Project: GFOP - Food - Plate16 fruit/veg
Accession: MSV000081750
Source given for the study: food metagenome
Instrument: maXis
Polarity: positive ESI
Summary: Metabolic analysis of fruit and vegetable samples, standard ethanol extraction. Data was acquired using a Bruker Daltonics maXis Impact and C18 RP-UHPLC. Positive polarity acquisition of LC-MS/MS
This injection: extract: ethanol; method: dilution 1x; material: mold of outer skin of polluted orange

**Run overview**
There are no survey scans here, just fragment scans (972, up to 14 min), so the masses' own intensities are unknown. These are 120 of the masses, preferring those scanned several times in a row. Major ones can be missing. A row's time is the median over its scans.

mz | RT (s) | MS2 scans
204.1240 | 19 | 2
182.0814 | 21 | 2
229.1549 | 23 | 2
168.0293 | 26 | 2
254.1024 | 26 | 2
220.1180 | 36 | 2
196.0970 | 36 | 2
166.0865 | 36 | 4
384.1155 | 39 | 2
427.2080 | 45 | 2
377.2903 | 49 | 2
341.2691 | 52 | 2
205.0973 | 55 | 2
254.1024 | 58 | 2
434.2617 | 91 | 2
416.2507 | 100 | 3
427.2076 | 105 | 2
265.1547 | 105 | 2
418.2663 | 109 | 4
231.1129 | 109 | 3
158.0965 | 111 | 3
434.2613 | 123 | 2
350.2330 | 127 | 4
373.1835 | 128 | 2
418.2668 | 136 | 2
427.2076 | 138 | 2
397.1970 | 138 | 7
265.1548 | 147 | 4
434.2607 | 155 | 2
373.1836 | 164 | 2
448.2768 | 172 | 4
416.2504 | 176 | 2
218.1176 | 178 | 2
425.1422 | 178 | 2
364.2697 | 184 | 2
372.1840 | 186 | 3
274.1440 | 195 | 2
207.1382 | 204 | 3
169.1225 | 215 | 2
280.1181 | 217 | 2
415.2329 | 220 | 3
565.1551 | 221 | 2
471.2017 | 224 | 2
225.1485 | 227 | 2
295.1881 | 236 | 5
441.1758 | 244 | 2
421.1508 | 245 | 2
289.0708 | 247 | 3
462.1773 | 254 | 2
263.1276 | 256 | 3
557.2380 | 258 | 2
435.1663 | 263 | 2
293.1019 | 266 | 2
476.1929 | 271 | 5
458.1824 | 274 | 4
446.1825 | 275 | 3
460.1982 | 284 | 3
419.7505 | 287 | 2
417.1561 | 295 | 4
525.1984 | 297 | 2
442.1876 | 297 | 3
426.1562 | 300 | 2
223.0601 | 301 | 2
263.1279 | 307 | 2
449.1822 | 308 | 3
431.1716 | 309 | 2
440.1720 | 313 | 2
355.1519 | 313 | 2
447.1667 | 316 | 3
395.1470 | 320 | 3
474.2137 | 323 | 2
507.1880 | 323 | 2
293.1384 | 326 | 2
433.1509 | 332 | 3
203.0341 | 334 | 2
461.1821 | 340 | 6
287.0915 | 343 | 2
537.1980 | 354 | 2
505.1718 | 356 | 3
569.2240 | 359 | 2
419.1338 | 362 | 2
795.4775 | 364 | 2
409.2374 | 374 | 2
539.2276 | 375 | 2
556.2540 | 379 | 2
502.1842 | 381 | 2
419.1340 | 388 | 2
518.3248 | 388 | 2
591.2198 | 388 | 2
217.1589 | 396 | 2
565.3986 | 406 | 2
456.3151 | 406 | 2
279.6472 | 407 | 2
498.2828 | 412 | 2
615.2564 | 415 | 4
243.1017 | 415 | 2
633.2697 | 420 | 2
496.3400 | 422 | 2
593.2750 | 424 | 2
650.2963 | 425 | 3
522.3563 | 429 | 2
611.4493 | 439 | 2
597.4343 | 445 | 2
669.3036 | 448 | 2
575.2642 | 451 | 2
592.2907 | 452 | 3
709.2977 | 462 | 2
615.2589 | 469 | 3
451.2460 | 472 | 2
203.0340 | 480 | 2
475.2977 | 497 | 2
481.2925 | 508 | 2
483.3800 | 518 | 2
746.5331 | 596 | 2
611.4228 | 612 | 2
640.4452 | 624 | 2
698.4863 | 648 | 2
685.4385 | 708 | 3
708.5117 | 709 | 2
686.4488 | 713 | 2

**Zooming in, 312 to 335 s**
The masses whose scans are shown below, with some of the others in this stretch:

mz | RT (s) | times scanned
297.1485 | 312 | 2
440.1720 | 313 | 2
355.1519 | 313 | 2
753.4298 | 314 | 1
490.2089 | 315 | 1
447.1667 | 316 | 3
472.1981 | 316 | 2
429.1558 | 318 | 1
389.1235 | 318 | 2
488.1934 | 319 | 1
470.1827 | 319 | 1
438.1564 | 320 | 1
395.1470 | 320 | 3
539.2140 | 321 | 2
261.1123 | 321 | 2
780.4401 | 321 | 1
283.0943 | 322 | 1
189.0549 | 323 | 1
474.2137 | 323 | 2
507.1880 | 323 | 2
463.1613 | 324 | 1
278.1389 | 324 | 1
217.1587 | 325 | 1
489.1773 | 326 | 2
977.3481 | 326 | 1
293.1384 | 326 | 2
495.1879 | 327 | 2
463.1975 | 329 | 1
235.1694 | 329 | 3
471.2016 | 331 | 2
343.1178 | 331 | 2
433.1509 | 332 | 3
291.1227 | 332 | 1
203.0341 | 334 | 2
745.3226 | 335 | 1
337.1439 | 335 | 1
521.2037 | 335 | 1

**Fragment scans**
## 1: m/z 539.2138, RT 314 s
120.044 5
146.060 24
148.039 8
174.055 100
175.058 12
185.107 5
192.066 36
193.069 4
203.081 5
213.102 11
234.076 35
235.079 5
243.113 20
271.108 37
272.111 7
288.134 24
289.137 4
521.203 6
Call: Likely formula C27H30N4O8 ([M+H]+, ion C27H31N4O8+). Confidence 0.85.
Peak assignments: 120.044 C7H6NO+; 146.060 C9H8NO+; 148.039 C8H6NO2+; 174.055 C10H8NO2+; 185.107 C12H13N2+; 192.066 C10H10NO3+; 203.081 C11H11N2O2+; 213.102 C13H13N2O+; 234.076 C12H12NO4+; 243.113 C14H15N2O2+; 271.108 C15H15N2O3+; 288.134 C15H18N3O3+; 521.203 C27H29N4O7+

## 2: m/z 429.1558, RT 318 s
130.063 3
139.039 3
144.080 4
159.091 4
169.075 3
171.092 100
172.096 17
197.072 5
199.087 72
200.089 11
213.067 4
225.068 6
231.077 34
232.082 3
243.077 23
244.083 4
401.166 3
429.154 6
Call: Ion formula probably C24H21N4O4+. Confidence 0.80.
Peak assignments: 144.080 C10H10N+; 171.092 C11H11N2+; 197.072 C12H9N2O+; 199.087 C12H11N2O+; 213.067 C12H9N2O2+; 231.077 C12H11N2O3+; 243.077 C13H11N2O3+; 429.154 C24H21N4O4+ (precursor)

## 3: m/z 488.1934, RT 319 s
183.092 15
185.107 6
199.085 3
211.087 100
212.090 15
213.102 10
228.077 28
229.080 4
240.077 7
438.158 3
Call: Likely formula C26H25N5O5 ([M+H]+, ion C26H26N5O5+). Confidence 0.86. Class: Diazanaphthalenes.
Possible structures for C26H25N5O5 [M+H]+ (probability): COC1(C)N=C(O)C(CC2(O)c3ccccc3N3C(=O)C4(CC4)NC32)n2c1nc1ccccc1c2=O (in silico) (0.17); none of these (0.83)
Peak assignments: 183.092 C12H11N2+; 185.107 C12H13N2+; 211.087 C13H11N2O+; 213.102 C13H13N2O+; 228.077 C12H10N3O2+; 240.077 C13H10N3O2+

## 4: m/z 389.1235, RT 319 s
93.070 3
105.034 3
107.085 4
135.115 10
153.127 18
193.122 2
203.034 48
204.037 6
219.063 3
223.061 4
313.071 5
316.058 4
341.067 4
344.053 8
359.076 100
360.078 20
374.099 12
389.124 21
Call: Likely 5-Demethylnobiletin, COc1ccc(-c2cc(=O)c3c(O)c(OC)c(OC)c(OC)c3o2)cc1OC or a close isomer (C20H20O8, [M+H]+). Confidence 0.76. Class: Flavonoids.
Possible structures for C20H20O8 [M+H]+ (probability): 5-Demethylnobiletin, COc1ccc(-c2cc(=O)c3c(O)c(OC)c(OC)c(OC)c3o2)cc1OC (0.06); UNII-8YB4C23QVN, COc1ccc(-c2cc(=O)c3c(OC)c(OC)c(O)c(OC)c3o2)cc1OC (0.04); none of these (0.90)
Peak assignments: 203.034 C11H7O4+; 313.071 C17H13O6+; 341.067 C18H13O7+; 359.076 C18H15O8+; 374.099 C19H18O8+•; 389.124 C20H21O8+ (precursor)

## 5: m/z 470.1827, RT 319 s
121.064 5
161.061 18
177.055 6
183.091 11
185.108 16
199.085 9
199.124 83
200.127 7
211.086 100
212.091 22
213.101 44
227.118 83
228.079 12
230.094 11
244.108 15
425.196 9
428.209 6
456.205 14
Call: Ion formula C26H24N5O4+; adduct and structure open. This ion alone may not settle the call. Confidence 0.96.
Peak assignments: 161.061 C10H9O2+; 177.055 C10H9O3+; 183.091 C12H11N2+; 211.086 C13H11N2O+; 227.118 C14H15N2O+; 228.079 C14H12O3+•; 230.094 C14H14O3+•; 244.108 C13H14N3O2+

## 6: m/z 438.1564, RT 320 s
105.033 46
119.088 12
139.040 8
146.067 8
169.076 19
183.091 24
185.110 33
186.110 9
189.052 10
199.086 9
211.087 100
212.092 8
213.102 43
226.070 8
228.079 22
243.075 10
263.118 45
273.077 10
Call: Ion formula probably C25H20N5O3+. Confidence 0.80.
Peak assignments: 105.033 C7H5O+; 139.040 C7H7O3+; 169.076 C11H9N2+; 183.091 C12H11N2+; 211.087 C13H11N2O+; 213.102 C13H13N2O+; 263.118 C17H15N2O+; 273.077 C16H9N4O+

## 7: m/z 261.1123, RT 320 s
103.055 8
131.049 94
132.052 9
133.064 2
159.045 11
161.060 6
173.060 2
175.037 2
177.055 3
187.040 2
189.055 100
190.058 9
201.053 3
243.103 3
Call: Ion formula C15H17O4+; adduct and structure open. Confidence 1.00. Class: Coumarins and derivatives.
Peak assignments: 103.055 C8H7+; 131.049 C9H7O+; 159.045 C10H7O2+; 161.060 C10H9O2+; 189.055 C11H9O3+

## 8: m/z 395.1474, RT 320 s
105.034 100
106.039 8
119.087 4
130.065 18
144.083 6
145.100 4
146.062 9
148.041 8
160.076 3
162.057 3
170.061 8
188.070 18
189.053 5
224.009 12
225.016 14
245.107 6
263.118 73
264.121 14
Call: Ion formula C21H24NaO6+; adduct and structure open. This scan alone may not settle the call.

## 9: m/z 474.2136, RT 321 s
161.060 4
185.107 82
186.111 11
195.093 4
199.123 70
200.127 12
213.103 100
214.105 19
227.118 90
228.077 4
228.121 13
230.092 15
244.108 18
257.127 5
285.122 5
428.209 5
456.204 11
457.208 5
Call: Likely formula C26H27N5O4 ([M+H]+, ion C26H28N5O4+). Confidence 0.88. Class: Diazanaphthalenes.
Possible structures for C26H27N5O4 [M+H]+ (probability): Fumiquinazoline S, CC1NC(=O)C(CC2(O)c3ccccc3N3C(=O)C(C(C)C)NC32)n2c1nc1ccccc1c2=O (0.07); Fiscalin A, CC1NC2N(C1=O)c1ccccc1C2(O)CC1C(O)=NC(C(C)C)c2nc3ccccc3c(=O)n21 (0.07); CC1NC(=O)C(CC2C(O)c3ccccc3N3C(=O)C(C)(C)NC23)n2c1nc1ccccc1c2=O (0.04); none of these (0.82)
Peak assignments: 185.107 C12H13N2+; 199.123 C13H15N2+; 213.103 C13H13N2O+; 227.118 C14H15N2O+; 230.092 C12H12N3O2+; 244.108 C13H14N3O2+; 428.209 C25H26N5O2+; 456.204 C26H26N5O3+

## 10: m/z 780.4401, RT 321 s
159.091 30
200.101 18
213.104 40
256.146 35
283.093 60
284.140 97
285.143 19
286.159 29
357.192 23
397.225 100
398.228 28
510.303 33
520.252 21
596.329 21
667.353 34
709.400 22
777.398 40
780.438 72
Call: Likely formula C39H57N9O8 ([M+H]+, ion C39H58N9O8+). Confidence 0.90. Class: Carboxylic acids and derivatives.
Peak assignments: 159.091 C10H11N2+; 256.146 C17H20O2+•; 283.093 C12H15N2O6+; 284.140 C16H18N3O2+; 510.303 C23H40N7O6+; 520.252 C23H34N7O7+; 596.329 C29H42N9O5+; 780.438 C39H58N9O8+ (precursor)

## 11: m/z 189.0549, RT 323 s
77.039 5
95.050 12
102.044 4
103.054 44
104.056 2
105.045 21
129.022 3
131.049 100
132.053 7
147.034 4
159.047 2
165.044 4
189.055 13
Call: Ion formula C11H9O3+; adduct and structure open. Possibly formed in the source. Confidence 0.95.
Peak assignments: 77.039 C6H5+; 103.054 C8H7+; 131.049 C9H7O+; 189.055 C11H9O3+ (precursor)

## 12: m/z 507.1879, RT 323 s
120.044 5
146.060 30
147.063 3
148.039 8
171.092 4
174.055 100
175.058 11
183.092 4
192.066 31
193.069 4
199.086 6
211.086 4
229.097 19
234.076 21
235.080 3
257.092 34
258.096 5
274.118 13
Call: Ion formula C26H27N4O7+; adduct and structure open. This ion alone may not settle the call. Confidence 0.94.
Peak assignments: 120.044 C7H6NO+; 146.060 C9H8NO+; 148.039 C8H6NO2+; 171.092 C11H11N2+; 174.055 C10H8NO2+; 183.092 C12H11N2+; 192.066 C10H10NO3+; 199.086 C12H11N2O+; 229.097 C13H13N2O2+; 234.076 C12H12NO4+; 257.092 C14H13N2O3+; 274.118 C14H16N3O3+

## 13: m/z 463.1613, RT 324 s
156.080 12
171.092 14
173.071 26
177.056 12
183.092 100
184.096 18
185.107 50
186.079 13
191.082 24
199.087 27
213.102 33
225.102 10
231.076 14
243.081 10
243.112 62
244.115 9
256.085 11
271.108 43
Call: Likely formula C24H22N4O6 ([M+H]+, ion C24H23N4O6+). Confidence 0.82.
Peak assignments: 156.080 C11H10N+; 171.092 C11H11N2+; 173.071 C10H9N2O+; 177.056 C10H9O3+; 183.092 C12H11N2+; 185.107 C12H13N2+; 186.079 C11H10N2O+•; 191.082 C10H11N2O2+; 199.087 C12H11N2O+; 213.102 C13H13N2O+; 225.102 C14H13N2O+; 231.076 C12H11N2O3+; 243.081 C18H11O+; 243.112 C14H15N2O2+; 256.085 C14H12N2O3+•; 271.108 C15H15N2O3+

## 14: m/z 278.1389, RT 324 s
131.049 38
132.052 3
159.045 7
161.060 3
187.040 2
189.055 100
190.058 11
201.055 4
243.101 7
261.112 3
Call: Likely formula C15H16O4 ([M+NH4]+, ion C15H20NO4+). Confidence 0.99. Class: Coumarins and derivatives.
Possible structures for C15H16O4 [M+NH4]+ (probability): Isomeranzin, COc1ccc2ccc(=O)oc2c1CC(=O)C(C)C (0.14); Meranzin, COc1ccc2ccc(=O)oc2c1CC1OC1(C)C (0.07); none of these (0.79)
Peak assignments: 131.049 C9H7O+; 159.045 C10H7O2+; 189.055 C11H9O3+; 243.101 C15H15O3+

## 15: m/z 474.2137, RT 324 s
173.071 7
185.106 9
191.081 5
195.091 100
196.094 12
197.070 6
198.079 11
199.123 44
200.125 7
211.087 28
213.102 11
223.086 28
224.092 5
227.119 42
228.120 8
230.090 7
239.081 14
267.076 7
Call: Ion formula probably C26H28N5O4+. Confidence 0.64.
Possible structures for C26H27N5O4 [M+H]+ (probability): Fiscalin A, CC1NC2N(C1=O)c1ccccc1C2(O)CC1C(O)=NC(C(C)C)c2nc3ccccc3c(=O)n21 (0.11); Fumiquinazoline S, CC1NC(=O)C(CC2(O)c3ccccc3N3C(=O)C(C(C)C)NC32)n2c1nc1ccccc1c2=O (0.06); N#Cc1ccc2[nH]cc(C(O)CCCN3CCN(c4cc5cc(C(N)=O)oc5cc4O)CC3)c2c1 (in silico) (0.06); none of these (0.77)
Peak assignments: 173.071 C10H9N2O+; 185.106 C12H13N2+; 191.081 C10H11N2O2+; 195.091 C13H11N2+; 197.070 C12H9N2O+; 198.079 C12H10N2O+•; 199.123 C13H15N2+; 211.087 C13H11N2O+; 213.102 C13H13N2O+; 223.086 C14H11N2O+; 239.081 C14H11N2O2+; 267.076 C15H11N2O3+

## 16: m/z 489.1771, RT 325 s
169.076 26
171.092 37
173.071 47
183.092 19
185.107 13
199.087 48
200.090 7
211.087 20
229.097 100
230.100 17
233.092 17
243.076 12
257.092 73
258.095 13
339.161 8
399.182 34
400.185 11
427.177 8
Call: Likely formula C26H24N4O6 ([M+H]+, ion C26H25N4O6+). Confidence 0.93. Class: Carboxylic acids and derivatives.
Possible structures for C26H24N4O6 [M+H]+ (probability): CC(=O)OC(C)c1nc2ccccc2c(=O)n1C1CC2(OC1=O)c1ccccc1N1C(=O)C(C)NC12 (in silico) (0.13); Nortryptoquivalone, CC(C)C(=O)c1nc2ccccc2c(=O)n1C1CC2(OC1=O)c1ccccc1N1C(=O)C(C)N(O)C12 (0.06); none of these (0.81)
Peak assignments: 169.076 C11H9N2+; 171.092 C11H11N2+; 173.071 C10H9N2O+; 183.092 C12H11N2+; 185.107 C12H13N2+; 199.087 C12H11N2O+; 211.087 C13H11N2O+; 229.097 C13H13N2O2+; 233.092 C12H13N2O3+; 243.076 C13H11N2O3+; 257.092 C14H13N2O3+; 339.161 C22H19N4+; 399.182 C24H23N4O2+; 427.177 C25H23N4O3+

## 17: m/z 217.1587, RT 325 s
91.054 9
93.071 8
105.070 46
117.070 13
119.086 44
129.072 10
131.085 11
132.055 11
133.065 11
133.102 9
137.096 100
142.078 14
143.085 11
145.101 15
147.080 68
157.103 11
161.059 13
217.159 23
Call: Ion formula C15H21O+; adduct and structure open. Confidence 1.00.
Possible structures for C15H22O2 [M+H-H2O]+ (probability): Zizanoic acid, C=C1C2CCC(C(=O)O)C23CCC(C3)C1(C)C (0.10); none of these (0.90)
Peak assignments: 91.054 C7H7+; 93.071 C7H9+; 105.070 C8H9+; 117.070 C9H9+; 119.086 C9H11+; 131.085 C10H11+; 133.065 C9H9O+; 133.102 C10H13+; 137.096 C9H13O+; 142.078 C11H10+•; 143.085 C11H11+; 145.101 C11H13+; 147.080 C10H11O+; 217.159 C15H21O+ (precursor)

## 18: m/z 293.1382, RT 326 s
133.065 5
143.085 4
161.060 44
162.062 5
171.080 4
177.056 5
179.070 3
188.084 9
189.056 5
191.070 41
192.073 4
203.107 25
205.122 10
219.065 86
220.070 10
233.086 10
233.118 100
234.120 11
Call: Ion formula C16H21O5+; adduct and structure open. Confidence 1.00.
Peak assignments: 133.065 C9H9O+; 161.060 C10H9O2+; 171.080 C12H11O+; 191.070 C11H11O3+; 203.107 C13H15O2+; 205.122 C13H17O2+; 219.065 C12H11O4+; 233.118 C14H17O3+

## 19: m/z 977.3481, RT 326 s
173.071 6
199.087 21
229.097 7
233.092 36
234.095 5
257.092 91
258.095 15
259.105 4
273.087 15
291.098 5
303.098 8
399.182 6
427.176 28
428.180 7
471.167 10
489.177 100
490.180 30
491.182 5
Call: Elutes with scan 16, and together they fit one molecule, C26H24N4O6, as [M+H]+ there and [2M+H]+ here. So this ion is probably C52H49N8O12+.
Peak assignments: 173.071 C10H9N2O+; 199.087 C12H11N2O+; 229.097 C13H13N2O2+; 233.092 C12H13N2O3+; 257.092 C14H13N2O3+; 259.105 C10H11N8O+; 273.087 C14H13N2O4+; 291.098 C14H15N2O5+; 303.098 C15H15N2O5+; 399.182 C24H23N4O2+

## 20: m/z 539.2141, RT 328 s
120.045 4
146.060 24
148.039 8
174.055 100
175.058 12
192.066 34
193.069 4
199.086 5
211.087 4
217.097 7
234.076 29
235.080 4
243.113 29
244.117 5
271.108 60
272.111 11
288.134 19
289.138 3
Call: Ion formula probably C27H31N4O8+. Confidence 0.85.
Peak assignments: 146.060 C9H8NO+; 148.039 C8H6NO2+; 174.055 C10H8NO2+; 192.066 C10H10NO3+; 199.086 C12H11N2O+; 211.087 C13H11N2O+; 217.097 C12H13N2O2+; 234.076 C12H12NO4+; 243.113 C14H15N2O2+; 271.108 C15H15N2O3+; 288.134 C15H18N3O3+

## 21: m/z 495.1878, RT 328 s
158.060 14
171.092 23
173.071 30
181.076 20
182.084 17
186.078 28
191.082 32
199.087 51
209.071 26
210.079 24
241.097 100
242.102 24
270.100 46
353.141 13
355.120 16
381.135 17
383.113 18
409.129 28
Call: Likely formula C25H26N4O7 ([M+H]+, ion C25H27N4O7+). Confidence 0.94. Class: Carboxylic acids and derivatives.
Possible structures for C25H26N4O7 [M+H]+ (probability): COC(=O)C(CC1(O)c2ccccc2N2C(=O)C(C)N(O)C21)n1c(C(C)O)nc2ccccc2c1=O (in silico) (0.21); none of these (0.79)
Peak assignments: 158.060 C10H8NO+; 171.092 C11H11N2+; 173.071 C10H9N2O+; 181.076 C12H9N2+; 182.084 C12H10N2+•; 186.078 C11H10N2O+•; 191.082 C10H11N2O2+; 199.087 C12H11N2O+; 209.071 C13H9N2O+; 210.079 C13H10N2O+•; 241.097 C14H13N2O2+; 270.100 C15H14N2O3+•; 353.141 C24H19NO2+•; 355.120 C23H17NO3+•; 381.135 C23H17N4O2+

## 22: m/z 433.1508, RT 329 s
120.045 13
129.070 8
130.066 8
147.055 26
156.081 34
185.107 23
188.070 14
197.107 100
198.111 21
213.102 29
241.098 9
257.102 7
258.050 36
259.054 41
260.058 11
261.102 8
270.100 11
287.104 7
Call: Likely formula C23H20N4O5 ([M+H]+, ion C23H21N4O5+). Confidence 0.91. Class: Carboxylic acids and derivatives.
Peak assignments: 129.070 C10H9+; 147.055 C8H7N2O+; 156.081 C11H10N+; 185.107 C12H13N2+; 188.070 C11H10NO2+; 197.107 C13H13N2+; 213.102 C13H13N2O+; 241.098 C14H13N2O2+; 261.102 C17H13N2O+; 270.100 C15H14N2O3+•; 287.104 C15H15N2O4+

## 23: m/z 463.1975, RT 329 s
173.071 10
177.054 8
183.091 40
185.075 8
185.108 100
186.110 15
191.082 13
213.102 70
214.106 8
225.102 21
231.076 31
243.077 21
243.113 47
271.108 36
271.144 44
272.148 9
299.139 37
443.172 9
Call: Likely formula C25H26N4O5 ([M+H]+, ion C25H27N4O5+). Confidence 0.84.
Peak assignments: 173.071 C10H9N2O+; 177.054 C10H9O3+; 183.091 C12H11N2+; 185.108 C12H13N2+; 191.082 C10H11N2O2+; 213.102 C13H13N2O+; 225.102 C14H13N2O+; 231.076 C12H11N2O3+; 243.077 C13H11N2O3+; 243.113 C14H15N2O2+; 271.108 C15H15N2O3+; 271.144 C16H19N2O2+; 299.139 C17H19N2O3+

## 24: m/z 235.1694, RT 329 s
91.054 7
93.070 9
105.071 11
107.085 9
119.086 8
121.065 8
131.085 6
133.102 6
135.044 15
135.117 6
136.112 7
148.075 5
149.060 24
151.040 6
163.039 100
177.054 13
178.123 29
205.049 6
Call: Ion formula C15H23O2+; adduct and structure open. Some main peaks are unassigned, so the spectrum may be mixed.

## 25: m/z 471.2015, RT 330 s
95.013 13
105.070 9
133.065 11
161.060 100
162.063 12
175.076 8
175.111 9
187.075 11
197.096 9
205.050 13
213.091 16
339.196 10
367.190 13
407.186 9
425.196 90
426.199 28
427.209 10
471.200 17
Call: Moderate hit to Limonin, CC1(C)OC2CC(=O)OCC23C1CC(=O)C1(C)C3CCC2(C)C(c3ccoc3)OC(=O)C3OC321; C26H30O8 as [M+H]+. The formula is firmer than the structure. Belongs to Prenol lipids.
Peak assignments: 95.013 C5H3O2+; 105.070 C8H9+; 133.065 C9H9O+; 161.060 C10H9O2+; 175.076 C11H11O2+; 187.075 C12H11O2+; 197.096 C14H13O+; 205.050 C11H9O4+; 213.091 C14H13O2+; 339.196 C22H27O3+; 367.190 C23H27O4+; 407.186 C25H27O5+; 425.196 C25H29O6+; 471.200 C26H31O8+ (precursor)

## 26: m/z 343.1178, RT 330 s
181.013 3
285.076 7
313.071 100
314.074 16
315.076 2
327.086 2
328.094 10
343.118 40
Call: Level 2: 6-Demethoxytangeretin | C19H18O6 | [M+H]+ | COc1ccc(-c2cc(=O)c3c(OC)cc(OC)c(OC)c3o2)cc1 Stereochemistry is not determined. Class: Phenylpropanoids and polyketides / Flavonoids.
Peak assignments: 181.013 C8H5O5+; 285.076 C16H13O5+; 313.071 C17H13O6+; 327.086 C18H15O6+; 328.094 C18H16O6+•; 343.118 C19H19O6+ (precursor)

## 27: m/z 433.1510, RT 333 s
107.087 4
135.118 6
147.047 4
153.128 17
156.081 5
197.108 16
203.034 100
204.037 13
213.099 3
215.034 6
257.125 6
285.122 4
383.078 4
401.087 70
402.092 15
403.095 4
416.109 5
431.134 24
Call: Ion formula C23H21N4O5+; adduct and structure open. This scan alone may not settle the call.

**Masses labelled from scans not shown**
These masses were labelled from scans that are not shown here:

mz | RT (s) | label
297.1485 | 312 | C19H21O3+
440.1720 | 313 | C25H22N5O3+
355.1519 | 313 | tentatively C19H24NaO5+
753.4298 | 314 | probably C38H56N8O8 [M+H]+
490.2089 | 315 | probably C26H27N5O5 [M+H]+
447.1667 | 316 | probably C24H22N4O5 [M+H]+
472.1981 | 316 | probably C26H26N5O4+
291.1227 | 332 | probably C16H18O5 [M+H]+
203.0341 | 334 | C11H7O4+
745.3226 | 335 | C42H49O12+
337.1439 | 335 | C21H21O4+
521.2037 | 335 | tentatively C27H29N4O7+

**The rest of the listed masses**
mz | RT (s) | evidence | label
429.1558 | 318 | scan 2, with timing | probably [M+H-H2O]+ of the molecule that gives 447.1667 (C24H22N4O5)
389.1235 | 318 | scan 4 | likely 5-Demethylnobiletin or an isomer, C20H20O8 [M+H]+
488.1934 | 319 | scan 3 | probably C26H25N5O5 [M+H]+
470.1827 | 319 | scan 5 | probably C26H24N5O4+
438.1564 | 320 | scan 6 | tentatively C25H20N5O3+
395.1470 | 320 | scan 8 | probably C21H24NaO6+
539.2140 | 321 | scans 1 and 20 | probably C27H30N4O8 [M+H]+
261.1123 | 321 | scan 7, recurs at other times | C15H17O4+ (perhaps background, or a peak's tail)
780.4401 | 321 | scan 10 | probably C39H57N9O8 [M+H]+
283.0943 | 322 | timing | probably [M+Na]+ of the molecule that gives 278.1389 (C15H16O4)
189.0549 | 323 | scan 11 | probably C11H9O3+
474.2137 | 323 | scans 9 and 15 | probably C26H27N5O4 [M+H]+
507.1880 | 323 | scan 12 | probably C26H27N4O7+
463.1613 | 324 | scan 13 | probably C24H22N4O6 [M+H]+
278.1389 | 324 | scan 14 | probably C15H16O4 [M+NH4]+
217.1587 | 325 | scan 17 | C15H21O+
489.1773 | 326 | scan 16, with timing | probably [M+H]+ of the molecule that gives 977.3481 (C26H24N4O6)
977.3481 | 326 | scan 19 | probably C26H24N4O6 [2M+H]+
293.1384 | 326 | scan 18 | C16H21O5+
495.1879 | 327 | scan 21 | probably C25H26N4O7 [M+H]+
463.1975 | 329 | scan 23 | probably C25H26N4O5 [M+H]+
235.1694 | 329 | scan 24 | probably C15H23O2+ (the spectrum may be mixed)
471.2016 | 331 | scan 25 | tentatively Limonin or an isomer, C26H30O8 [M+H]+
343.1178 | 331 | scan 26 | putatively 6-Demethoxytangeretin, C19H18O6 [M+H]+
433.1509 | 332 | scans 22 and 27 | probably C23H20N4O5 [M+H]+

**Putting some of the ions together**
- At 316 s, 2 masses probably come from one molecule, C24H22N4O5: 447.1667 [M+H]+ and 429.1558 [M+H-H2O]+.
- At 324 s, 2 masses probably come from one molecule, C15H16O4: 278.1389 [M+NH4]+ and 283.0943 [M+Na]+.
- At 326 s, 2 masses probably come from one molecule, C26H24N4O6: 977.3481 [2M+H]+ and 489.1773 [M+H]+.